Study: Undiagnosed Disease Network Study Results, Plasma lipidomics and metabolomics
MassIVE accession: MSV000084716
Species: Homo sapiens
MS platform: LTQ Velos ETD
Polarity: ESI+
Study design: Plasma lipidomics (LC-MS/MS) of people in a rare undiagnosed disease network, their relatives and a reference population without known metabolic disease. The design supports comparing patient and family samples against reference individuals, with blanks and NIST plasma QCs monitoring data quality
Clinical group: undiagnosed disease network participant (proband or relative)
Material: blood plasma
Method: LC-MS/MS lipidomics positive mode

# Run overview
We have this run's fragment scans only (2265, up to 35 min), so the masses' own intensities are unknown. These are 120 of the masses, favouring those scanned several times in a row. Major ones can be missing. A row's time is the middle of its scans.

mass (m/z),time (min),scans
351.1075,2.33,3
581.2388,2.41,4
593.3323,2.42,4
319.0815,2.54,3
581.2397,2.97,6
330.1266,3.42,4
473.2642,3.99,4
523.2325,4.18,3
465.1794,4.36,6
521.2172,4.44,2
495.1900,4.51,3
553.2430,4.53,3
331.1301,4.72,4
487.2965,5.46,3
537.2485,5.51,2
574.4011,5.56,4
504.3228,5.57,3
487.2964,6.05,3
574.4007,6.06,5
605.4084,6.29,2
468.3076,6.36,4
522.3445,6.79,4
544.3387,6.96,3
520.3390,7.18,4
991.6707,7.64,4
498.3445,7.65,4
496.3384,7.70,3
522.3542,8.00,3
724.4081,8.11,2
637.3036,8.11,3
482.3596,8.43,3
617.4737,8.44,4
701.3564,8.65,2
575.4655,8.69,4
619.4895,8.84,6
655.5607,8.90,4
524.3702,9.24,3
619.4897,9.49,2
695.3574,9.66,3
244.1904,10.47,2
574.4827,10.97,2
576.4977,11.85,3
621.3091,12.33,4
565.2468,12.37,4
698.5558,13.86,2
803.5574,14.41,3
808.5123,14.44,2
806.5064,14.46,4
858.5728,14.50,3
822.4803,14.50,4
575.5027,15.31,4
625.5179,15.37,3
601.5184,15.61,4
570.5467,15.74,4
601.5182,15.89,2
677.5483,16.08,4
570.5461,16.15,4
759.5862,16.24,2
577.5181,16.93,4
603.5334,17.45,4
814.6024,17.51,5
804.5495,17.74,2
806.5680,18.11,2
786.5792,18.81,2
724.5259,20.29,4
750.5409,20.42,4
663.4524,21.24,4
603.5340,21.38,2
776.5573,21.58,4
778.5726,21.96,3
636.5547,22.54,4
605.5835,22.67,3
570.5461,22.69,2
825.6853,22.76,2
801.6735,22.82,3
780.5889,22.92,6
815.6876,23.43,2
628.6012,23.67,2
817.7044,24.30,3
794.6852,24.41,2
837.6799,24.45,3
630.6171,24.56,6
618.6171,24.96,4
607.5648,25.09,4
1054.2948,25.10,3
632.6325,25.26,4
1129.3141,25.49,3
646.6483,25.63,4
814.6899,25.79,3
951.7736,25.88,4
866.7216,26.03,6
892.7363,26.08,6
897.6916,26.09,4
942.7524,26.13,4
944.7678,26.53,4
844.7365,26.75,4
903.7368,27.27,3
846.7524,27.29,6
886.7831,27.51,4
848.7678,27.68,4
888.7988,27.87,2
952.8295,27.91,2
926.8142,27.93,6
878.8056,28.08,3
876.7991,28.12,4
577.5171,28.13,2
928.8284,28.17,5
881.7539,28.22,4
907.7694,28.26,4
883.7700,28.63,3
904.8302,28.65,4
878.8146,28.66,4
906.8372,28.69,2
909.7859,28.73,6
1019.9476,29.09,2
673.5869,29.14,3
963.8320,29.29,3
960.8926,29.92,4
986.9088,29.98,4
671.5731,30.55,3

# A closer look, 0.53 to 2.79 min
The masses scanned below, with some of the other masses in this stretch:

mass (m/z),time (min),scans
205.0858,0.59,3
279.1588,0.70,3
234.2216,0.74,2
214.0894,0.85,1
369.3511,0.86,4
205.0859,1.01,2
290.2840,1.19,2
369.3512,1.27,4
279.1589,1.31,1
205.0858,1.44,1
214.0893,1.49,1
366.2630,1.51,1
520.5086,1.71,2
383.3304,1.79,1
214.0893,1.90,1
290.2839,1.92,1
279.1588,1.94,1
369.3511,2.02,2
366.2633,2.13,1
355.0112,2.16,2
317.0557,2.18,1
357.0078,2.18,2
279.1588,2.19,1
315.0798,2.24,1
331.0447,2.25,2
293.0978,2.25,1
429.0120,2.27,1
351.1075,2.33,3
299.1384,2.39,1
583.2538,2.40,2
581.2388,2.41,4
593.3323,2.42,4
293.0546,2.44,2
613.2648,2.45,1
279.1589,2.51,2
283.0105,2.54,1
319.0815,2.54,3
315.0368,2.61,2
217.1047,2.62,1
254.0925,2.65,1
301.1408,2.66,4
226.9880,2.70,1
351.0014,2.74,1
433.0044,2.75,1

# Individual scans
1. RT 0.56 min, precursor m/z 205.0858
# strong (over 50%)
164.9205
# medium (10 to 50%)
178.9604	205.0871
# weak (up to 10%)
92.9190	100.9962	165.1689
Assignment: Tentative composition C12H13O3+. A better scan would help confirm this.

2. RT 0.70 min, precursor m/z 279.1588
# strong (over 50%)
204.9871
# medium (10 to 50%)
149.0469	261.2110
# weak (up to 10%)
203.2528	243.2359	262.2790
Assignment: The ion is C16H23O4+. A better scan would help confirm this. Some main peaks are unassigned, so the spectrum may be mixed.

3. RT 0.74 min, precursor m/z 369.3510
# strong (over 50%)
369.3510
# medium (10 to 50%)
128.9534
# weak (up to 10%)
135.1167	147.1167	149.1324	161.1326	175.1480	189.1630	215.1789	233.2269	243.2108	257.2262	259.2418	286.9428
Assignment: [M+H-H2O]+ of C27H46O; best candidate, uncertain: Cholesterol, CC(C)CCCC(C)C1CCC2C3CC=C4CC(O)CCC4(C)C3CCC12C.

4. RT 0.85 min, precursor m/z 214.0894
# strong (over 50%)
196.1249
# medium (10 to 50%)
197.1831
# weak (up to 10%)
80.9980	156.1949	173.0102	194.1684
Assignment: Tentative composition C10H16NO2S+. A better scan would help confirm this. Some main peaks are unassigned, so the spectrum may be mixed.

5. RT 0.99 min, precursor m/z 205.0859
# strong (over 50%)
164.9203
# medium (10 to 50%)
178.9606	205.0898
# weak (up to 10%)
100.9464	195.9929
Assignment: Reads as inorganic or metal-containing ion. A better scan would help confirm this.

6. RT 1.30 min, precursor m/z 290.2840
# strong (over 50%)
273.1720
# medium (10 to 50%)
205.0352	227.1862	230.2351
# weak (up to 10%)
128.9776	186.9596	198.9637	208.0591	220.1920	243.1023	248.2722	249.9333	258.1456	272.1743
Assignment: Tentative composition C20H36N+. A better scan would help confirm this. Some main peaks are unassigned, so the spectrum may be mixed.

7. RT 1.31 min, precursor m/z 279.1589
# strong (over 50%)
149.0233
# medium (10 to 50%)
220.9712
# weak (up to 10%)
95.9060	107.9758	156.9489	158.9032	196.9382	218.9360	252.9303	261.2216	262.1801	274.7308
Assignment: Likely formula C16H22O4 ([M+H]+, ion C16H23O4+). A better scan would help confirm this.
Ranked candidates for C16H22O4 [M+H]+:
- Dibutyl phthalate, CCCCOC(=O)c1ccccc1C(=O)OCCCC: 0.22
- Diisobutyl phthalate, CC(C)COC(=O)c1ccccc1C(=O)OCC(C)C: 0.07
- Octyl hydrogen phthalate, CCCCCCCCOC(=O)c1ccccc1C(=O)O: 0.05
- other: 0.66

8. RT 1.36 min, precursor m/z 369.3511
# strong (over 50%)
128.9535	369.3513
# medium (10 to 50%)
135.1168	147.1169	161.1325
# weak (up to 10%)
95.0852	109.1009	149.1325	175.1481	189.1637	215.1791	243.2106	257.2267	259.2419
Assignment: [M+H-H2O]+ of C27H46O; best candidate, uncertain: Cholesterol, CC(C)CCCC(C)C1CCC2C3CC=C4CC(O)CCC4(C)C3CCC12C. Class: Steroids and steroid derivatives.
Ranked candidates for C27H46O [M+H-H2O]+:
- Cholesterol, CC(C)CCCC(C)C1CCC2C3CC=C4CC(O)CCC4(C)C3CCC12C: 0.58
- other: 0.42

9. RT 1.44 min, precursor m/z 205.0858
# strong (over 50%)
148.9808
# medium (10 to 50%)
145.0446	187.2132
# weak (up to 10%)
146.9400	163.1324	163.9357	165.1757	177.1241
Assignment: Tentative composition C12H13O3+. A better scan would help confirm this. Some main peaks are unassigned, so the spectrum may be mixed.

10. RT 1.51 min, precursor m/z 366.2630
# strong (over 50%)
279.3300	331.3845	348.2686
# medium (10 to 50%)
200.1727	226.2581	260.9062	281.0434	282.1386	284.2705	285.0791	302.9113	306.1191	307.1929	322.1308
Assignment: Tentative composition C21H36NO4+. Some main peaks are unassigned, so the spectrum may be mixed.

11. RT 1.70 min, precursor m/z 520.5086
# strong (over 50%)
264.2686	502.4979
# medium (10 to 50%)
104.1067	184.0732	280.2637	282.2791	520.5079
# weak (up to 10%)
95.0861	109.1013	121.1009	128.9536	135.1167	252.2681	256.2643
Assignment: The fragments point to ceramide: Cer 18:1;O2/16:0, C34H67NO3, [M+H-H2O]+. Double-bond positions are not determined.

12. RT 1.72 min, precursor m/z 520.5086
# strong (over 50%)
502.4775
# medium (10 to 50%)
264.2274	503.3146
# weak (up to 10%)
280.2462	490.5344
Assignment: The ion is C34H66NO2+. A better scan would help confirm this.

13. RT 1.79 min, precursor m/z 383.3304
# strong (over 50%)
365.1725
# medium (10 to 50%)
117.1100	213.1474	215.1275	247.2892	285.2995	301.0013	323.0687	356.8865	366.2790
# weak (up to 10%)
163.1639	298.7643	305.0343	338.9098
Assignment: Tentative composition C27H43O+. A better scan would help confirm this. Some main peaks are unassigned, so the spectrum may be mixed.

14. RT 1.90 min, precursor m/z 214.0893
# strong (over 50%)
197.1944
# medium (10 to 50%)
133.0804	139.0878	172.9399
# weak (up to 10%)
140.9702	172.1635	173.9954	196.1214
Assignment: Tentative composition C10H16NO2S+. Some main peaks are unassigned, so the spectrum may be mixed.

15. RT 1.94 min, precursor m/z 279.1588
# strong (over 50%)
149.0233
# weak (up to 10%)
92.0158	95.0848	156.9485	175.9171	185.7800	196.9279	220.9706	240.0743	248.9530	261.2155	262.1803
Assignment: Likely formula C16H22O4 ([M+H]+, ion C16H23O4+). Class: Benzene and substituted derivatives.

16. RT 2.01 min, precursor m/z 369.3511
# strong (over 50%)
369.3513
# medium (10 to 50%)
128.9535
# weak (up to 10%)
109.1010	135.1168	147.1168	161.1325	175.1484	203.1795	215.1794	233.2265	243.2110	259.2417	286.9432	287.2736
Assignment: [M+H-H2O]+ of C27H46O; best candidate, uncertain: Cholesterol, CC(C)CCCC(C)C1CCC2C3CC=C4CC(O)CCC4(C)C3CCC12C.

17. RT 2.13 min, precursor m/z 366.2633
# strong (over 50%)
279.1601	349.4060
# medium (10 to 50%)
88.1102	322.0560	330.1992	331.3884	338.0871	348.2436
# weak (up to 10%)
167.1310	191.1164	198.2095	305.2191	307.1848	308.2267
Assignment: Tentative composition C21H36NO4+. A better scan would help confirm this. Some main peaks are unassigned, so the spectrum may be mixed.

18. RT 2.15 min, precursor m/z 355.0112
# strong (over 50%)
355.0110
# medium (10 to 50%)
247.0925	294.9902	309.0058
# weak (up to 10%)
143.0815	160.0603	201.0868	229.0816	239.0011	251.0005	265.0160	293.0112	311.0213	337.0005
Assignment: Neutral losses: CH2O2 to 309.0058, C2H4O2 to 294.9902. Small ions: 143.0815 C6H11N2O2+.

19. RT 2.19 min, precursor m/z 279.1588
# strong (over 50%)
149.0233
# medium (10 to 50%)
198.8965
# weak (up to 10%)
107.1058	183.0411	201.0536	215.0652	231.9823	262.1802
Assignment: Likely formula C16H22O4 ([M+H]+, ion C16H23O4+).
Ranked candidates for C16H22O4 [M+H]+:
- Diisobutyl phthalate, CC(C)COC(=O)c1ccccc1C(=O)OCC(C)C: 0.21
- Octyl hydrogen phthalate, CCCCCCCCOC(=O)c1ccccc1C(=O)O: 0.06
- Dibutyl phthalate, CCCCOC(=O)c1ccccc1C(=O)OCCCC: 0.06
- 2-Methyl butyl propyl phthalate, CCCOC(=O)c1ccccc1C(=O)OCC(C)CC: 0.03
- other: 0.64

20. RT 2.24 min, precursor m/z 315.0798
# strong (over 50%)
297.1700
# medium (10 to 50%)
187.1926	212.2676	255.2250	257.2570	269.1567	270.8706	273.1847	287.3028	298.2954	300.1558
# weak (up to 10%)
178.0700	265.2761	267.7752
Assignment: The ion is C10H16N2NaO8+. This ion alone may not settle the call. Some main peaks are unassigned, so the spectrum may be mixed.

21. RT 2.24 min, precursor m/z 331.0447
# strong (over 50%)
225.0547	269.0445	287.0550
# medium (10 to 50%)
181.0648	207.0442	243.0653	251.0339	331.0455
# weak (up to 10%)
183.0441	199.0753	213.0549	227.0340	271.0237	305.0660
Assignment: Candidate ion formulas, none certain: C16H11O8+ 0.85; C11H16NaO8S+ 0.14. Neutral losses: CO2 to 287.0550.

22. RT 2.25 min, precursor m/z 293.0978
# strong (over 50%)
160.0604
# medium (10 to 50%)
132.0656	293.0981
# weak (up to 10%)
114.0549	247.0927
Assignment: C10H16N2O8, seen as [M+H]+; assigned to EDTA, O=C(O)CN(CCN(CC(=O)O)CC(=O)O)CC(=O)O.
Ranked candidates for C10H16N2O8 [M+H]+:
- EDTA, O=C(O)CN(CCN(CC(=O)O)CC(=O)O)CC(=O)O: 0.94
- other: 0.06

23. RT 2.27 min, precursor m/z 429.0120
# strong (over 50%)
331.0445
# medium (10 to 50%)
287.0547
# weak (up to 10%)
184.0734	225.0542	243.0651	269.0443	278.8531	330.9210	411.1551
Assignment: Candidate ion formulas, none certain: C16H15O10P2+ 0.30; C18H15Cl2O8+ 0.08.

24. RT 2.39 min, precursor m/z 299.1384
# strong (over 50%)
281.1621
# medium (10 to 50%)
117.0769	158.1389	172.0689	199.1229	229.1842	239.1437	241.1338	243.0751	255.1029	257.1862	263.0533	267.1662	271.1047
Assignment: Tentative composition C17H19N2O3+. A better scan would help confirm this. Some main peaks are unassigned, so the spectrum may be mixed.

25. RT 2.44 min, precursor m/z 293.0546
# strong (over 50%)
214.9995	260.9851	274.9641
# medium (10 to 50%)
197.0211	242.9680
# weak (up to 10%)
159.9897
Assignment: Reads as inorganic or metal-containing ion.

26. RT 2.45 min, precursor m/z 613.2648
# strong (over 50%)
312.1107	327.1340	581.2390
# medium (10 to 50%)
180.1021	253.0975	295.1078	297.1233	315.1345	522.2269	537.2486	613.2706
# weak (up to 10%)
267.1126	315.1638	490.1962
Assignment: Likely formula C34H36N4O7 ([M+H]+, ion C34H37N4O7+). Class: Tetrapyrroles and derivatives.

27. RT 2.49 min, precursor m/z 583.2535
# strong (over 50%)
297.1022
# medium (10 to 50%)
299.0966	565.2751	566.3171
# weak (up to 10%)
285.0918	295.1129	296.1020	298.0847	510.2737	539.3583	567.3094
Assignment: Tentative composition C33H35N4O6+.

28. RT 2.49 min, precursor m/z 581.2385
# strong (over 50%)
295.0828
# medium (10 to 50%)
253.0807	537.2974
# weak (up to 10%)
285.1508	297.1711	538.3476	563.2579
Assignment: Tentative composition C33H33N4O6+. A better scan would help confirm this.

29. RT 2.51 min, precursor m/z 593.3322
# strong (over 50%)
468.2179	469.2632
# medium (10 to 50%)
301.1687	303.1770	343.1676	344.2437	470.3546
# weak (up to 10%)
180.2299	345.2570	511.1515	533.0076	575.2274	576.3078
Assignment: Tentative composition C33H45N4O6+. A better scan would help confirm this.
Ranked candidates for C33H44N4O6 [M+H]+:
- CCC1=C(C)C(Cc2[nH]c(C=C3N=C(CC4NC(=O)C(C)C4CC)C(C)=C3CCC(=O)O)c(CCC(=O)O)c2C)NC1=O (in silico): 0.12
- other: 0.88

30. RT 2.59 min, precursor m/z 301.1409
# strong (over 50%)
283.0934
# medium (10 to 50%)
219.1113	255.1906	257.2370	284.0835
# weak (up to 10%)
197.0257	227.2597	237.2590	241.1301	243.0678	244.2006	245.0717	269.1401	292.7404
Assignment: Tentative composition C16H22NaO4+. A better scan would help confirm this. Some main peaks are unassigned, so the spectrum may be mixed.

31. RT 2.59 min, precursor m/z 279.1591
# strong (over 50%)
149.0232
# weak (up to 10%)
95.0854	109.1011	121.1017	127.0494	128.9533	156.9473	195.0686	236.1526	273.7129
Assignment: Likely formula C16H22O4 ([M+H]+, ion C16H23O4+).

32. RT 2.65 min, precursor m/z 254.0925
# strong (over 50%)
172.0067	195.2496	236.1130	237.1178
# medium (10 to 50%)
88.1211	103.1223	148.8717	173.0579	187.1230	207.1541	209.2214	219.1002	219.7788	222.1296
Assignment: Small ions: 103.1223 C5H15N2+.

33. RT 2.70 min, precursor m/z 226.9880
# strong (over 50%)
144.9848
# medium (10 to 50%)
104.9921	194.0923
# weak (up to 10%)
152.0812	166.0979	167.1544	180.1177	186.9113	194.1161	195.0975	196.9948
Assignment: Probably not a sample metabolite as such: salt cluster ion, C4H7O5Na4+. A better scan would help confirm this.

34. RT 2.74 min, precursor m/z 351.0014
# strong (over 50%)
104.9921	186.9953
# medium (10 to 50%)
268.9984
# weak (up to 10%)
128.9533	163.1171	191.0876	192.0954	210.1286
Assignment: Probably not a sample metabolite as such: salt cluster ion, C8H12O8Na5+.

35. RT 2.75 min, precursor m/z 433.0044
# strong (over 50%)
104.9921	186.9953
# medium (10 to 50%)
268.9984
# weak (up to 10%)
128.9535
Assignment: Probably not a sample metabolite as such: salt cluster ion, C10H15O10Na6+.

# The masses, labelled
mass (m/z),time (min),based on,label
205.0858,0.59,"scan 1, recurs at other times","tentatively C12H13O3+ (perhaps background, or a peak's tail)"
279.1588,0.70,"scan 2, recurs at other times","probably C16H23O4+ (the spectrum may be mixed) (perhaps background, or a peak's tail)"
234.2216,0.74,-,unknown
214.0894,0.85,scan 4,tentatively C10H16NO2S+ (the spectrum may be mixed)
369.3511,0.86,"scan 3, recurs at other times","tentatively Cholesterol, C27H46O [M+H-H2O]+ (perhaps background, or a peak's tail)"
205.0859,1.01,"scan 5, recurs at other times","probably an inorganic or metal-containing ion (perhaps background, or a peak's tail)"
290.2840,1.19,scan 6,tentatively C20H36N+ (the spectrum may be mixed)
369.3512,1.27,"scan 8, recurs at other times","tentatively Cholesterol, C27H46O [M+H-H2O]+ (perhaps background, or a peak's tail)"
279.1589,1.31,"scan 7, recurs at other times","probably C16H22O4 [M+H]+ (perhaps background, or a peak's tail)"
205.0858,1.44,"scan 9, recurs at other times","tentatively C12H13O3+ (the spectrum may be mixed) (perhaps background, or a peak's tail)"
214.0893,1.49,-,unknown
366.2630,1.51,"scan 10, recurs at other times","tentatively C21H36NO4+ (the spectrum may be mixed) (perhaps background, or a peak's tail)"
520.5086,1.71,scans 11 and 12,"Cer 18:1;O2/16:0, C34H67NO3 [M+H-H2O]+"
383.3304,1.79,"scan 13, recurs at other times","tentatively C27H43O+ (the spectrum may be mixed) (perhaps background, or a peak's tail)"
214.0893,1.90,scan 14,tentatively C10H16NO2S+ (the spectrum may be mixed)
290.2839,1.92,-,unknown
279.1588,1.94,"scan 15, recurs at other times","probably C16H22O4 [M+H]+ (perhaps background, or a peak's tail)"
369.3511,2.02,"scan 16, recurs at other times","tentatively Cholesterol, C27H46O [M+H-H2O]+ (perhaps background, or a peak's tail)"
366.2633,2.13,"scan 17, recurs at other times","tentatively C21H36NO4+ (the spectrum may be mixed) (perhaps background, or a peak's tail)"
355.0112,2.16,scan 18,unknown
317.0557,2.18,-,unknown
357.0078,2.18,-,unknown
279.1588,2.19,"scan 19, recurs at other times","probably C16H22O4 [M+H]+ (perhaps background, or a peak's tail)"
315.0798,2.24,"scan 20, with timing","probably [M+Na]+ of the molecule that gives 293.0978 (EDTA), usually a lab contaminant"
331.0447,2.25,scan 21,unknown
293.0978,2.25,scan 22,"EDTA, C10H16N2O8 [M+H]+, usually a lab contaminant"
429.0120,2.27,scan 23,unknown
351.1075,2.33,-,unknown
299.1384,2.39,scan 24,tentatively C17H19N2O3+ (the spectrum may be mixed)
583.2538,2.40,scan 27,tentatively C33H35N4O6+
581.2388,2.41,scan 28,tentatively C33H33N4O6+
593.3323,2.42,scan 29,tentatively C33H45N4O6+
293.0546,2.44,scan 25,probably an inorganic or metal-containing ion
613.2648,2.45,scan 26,probably C34H36N4O7 [M+H]+
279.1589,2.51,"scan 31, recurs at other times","probably C16H22O4 [M+H]+ (perhaps background, or a peak's tail)"
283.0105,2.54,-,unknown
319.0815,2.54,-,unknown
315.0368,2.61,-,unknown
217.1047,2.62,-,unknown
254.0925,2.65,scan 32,unknown
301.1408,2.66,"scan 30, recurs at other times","tentatively C16H22NaO4+ (the spectrum may be mixed) (perhaps background, or a peak's tail)"
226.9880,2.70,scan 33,probably a salt cluster ion
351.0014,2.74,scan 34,probably a salt cluster ion
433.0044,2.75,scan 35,probably a salt cluster ion

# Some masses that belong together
- At 2.25 min, 2 masses probably come from one molecule, EDTA (C10H16N2O8), usually a lab contaminant: 293.0978 [M+H]+ and 315.0798 [M+Na]+.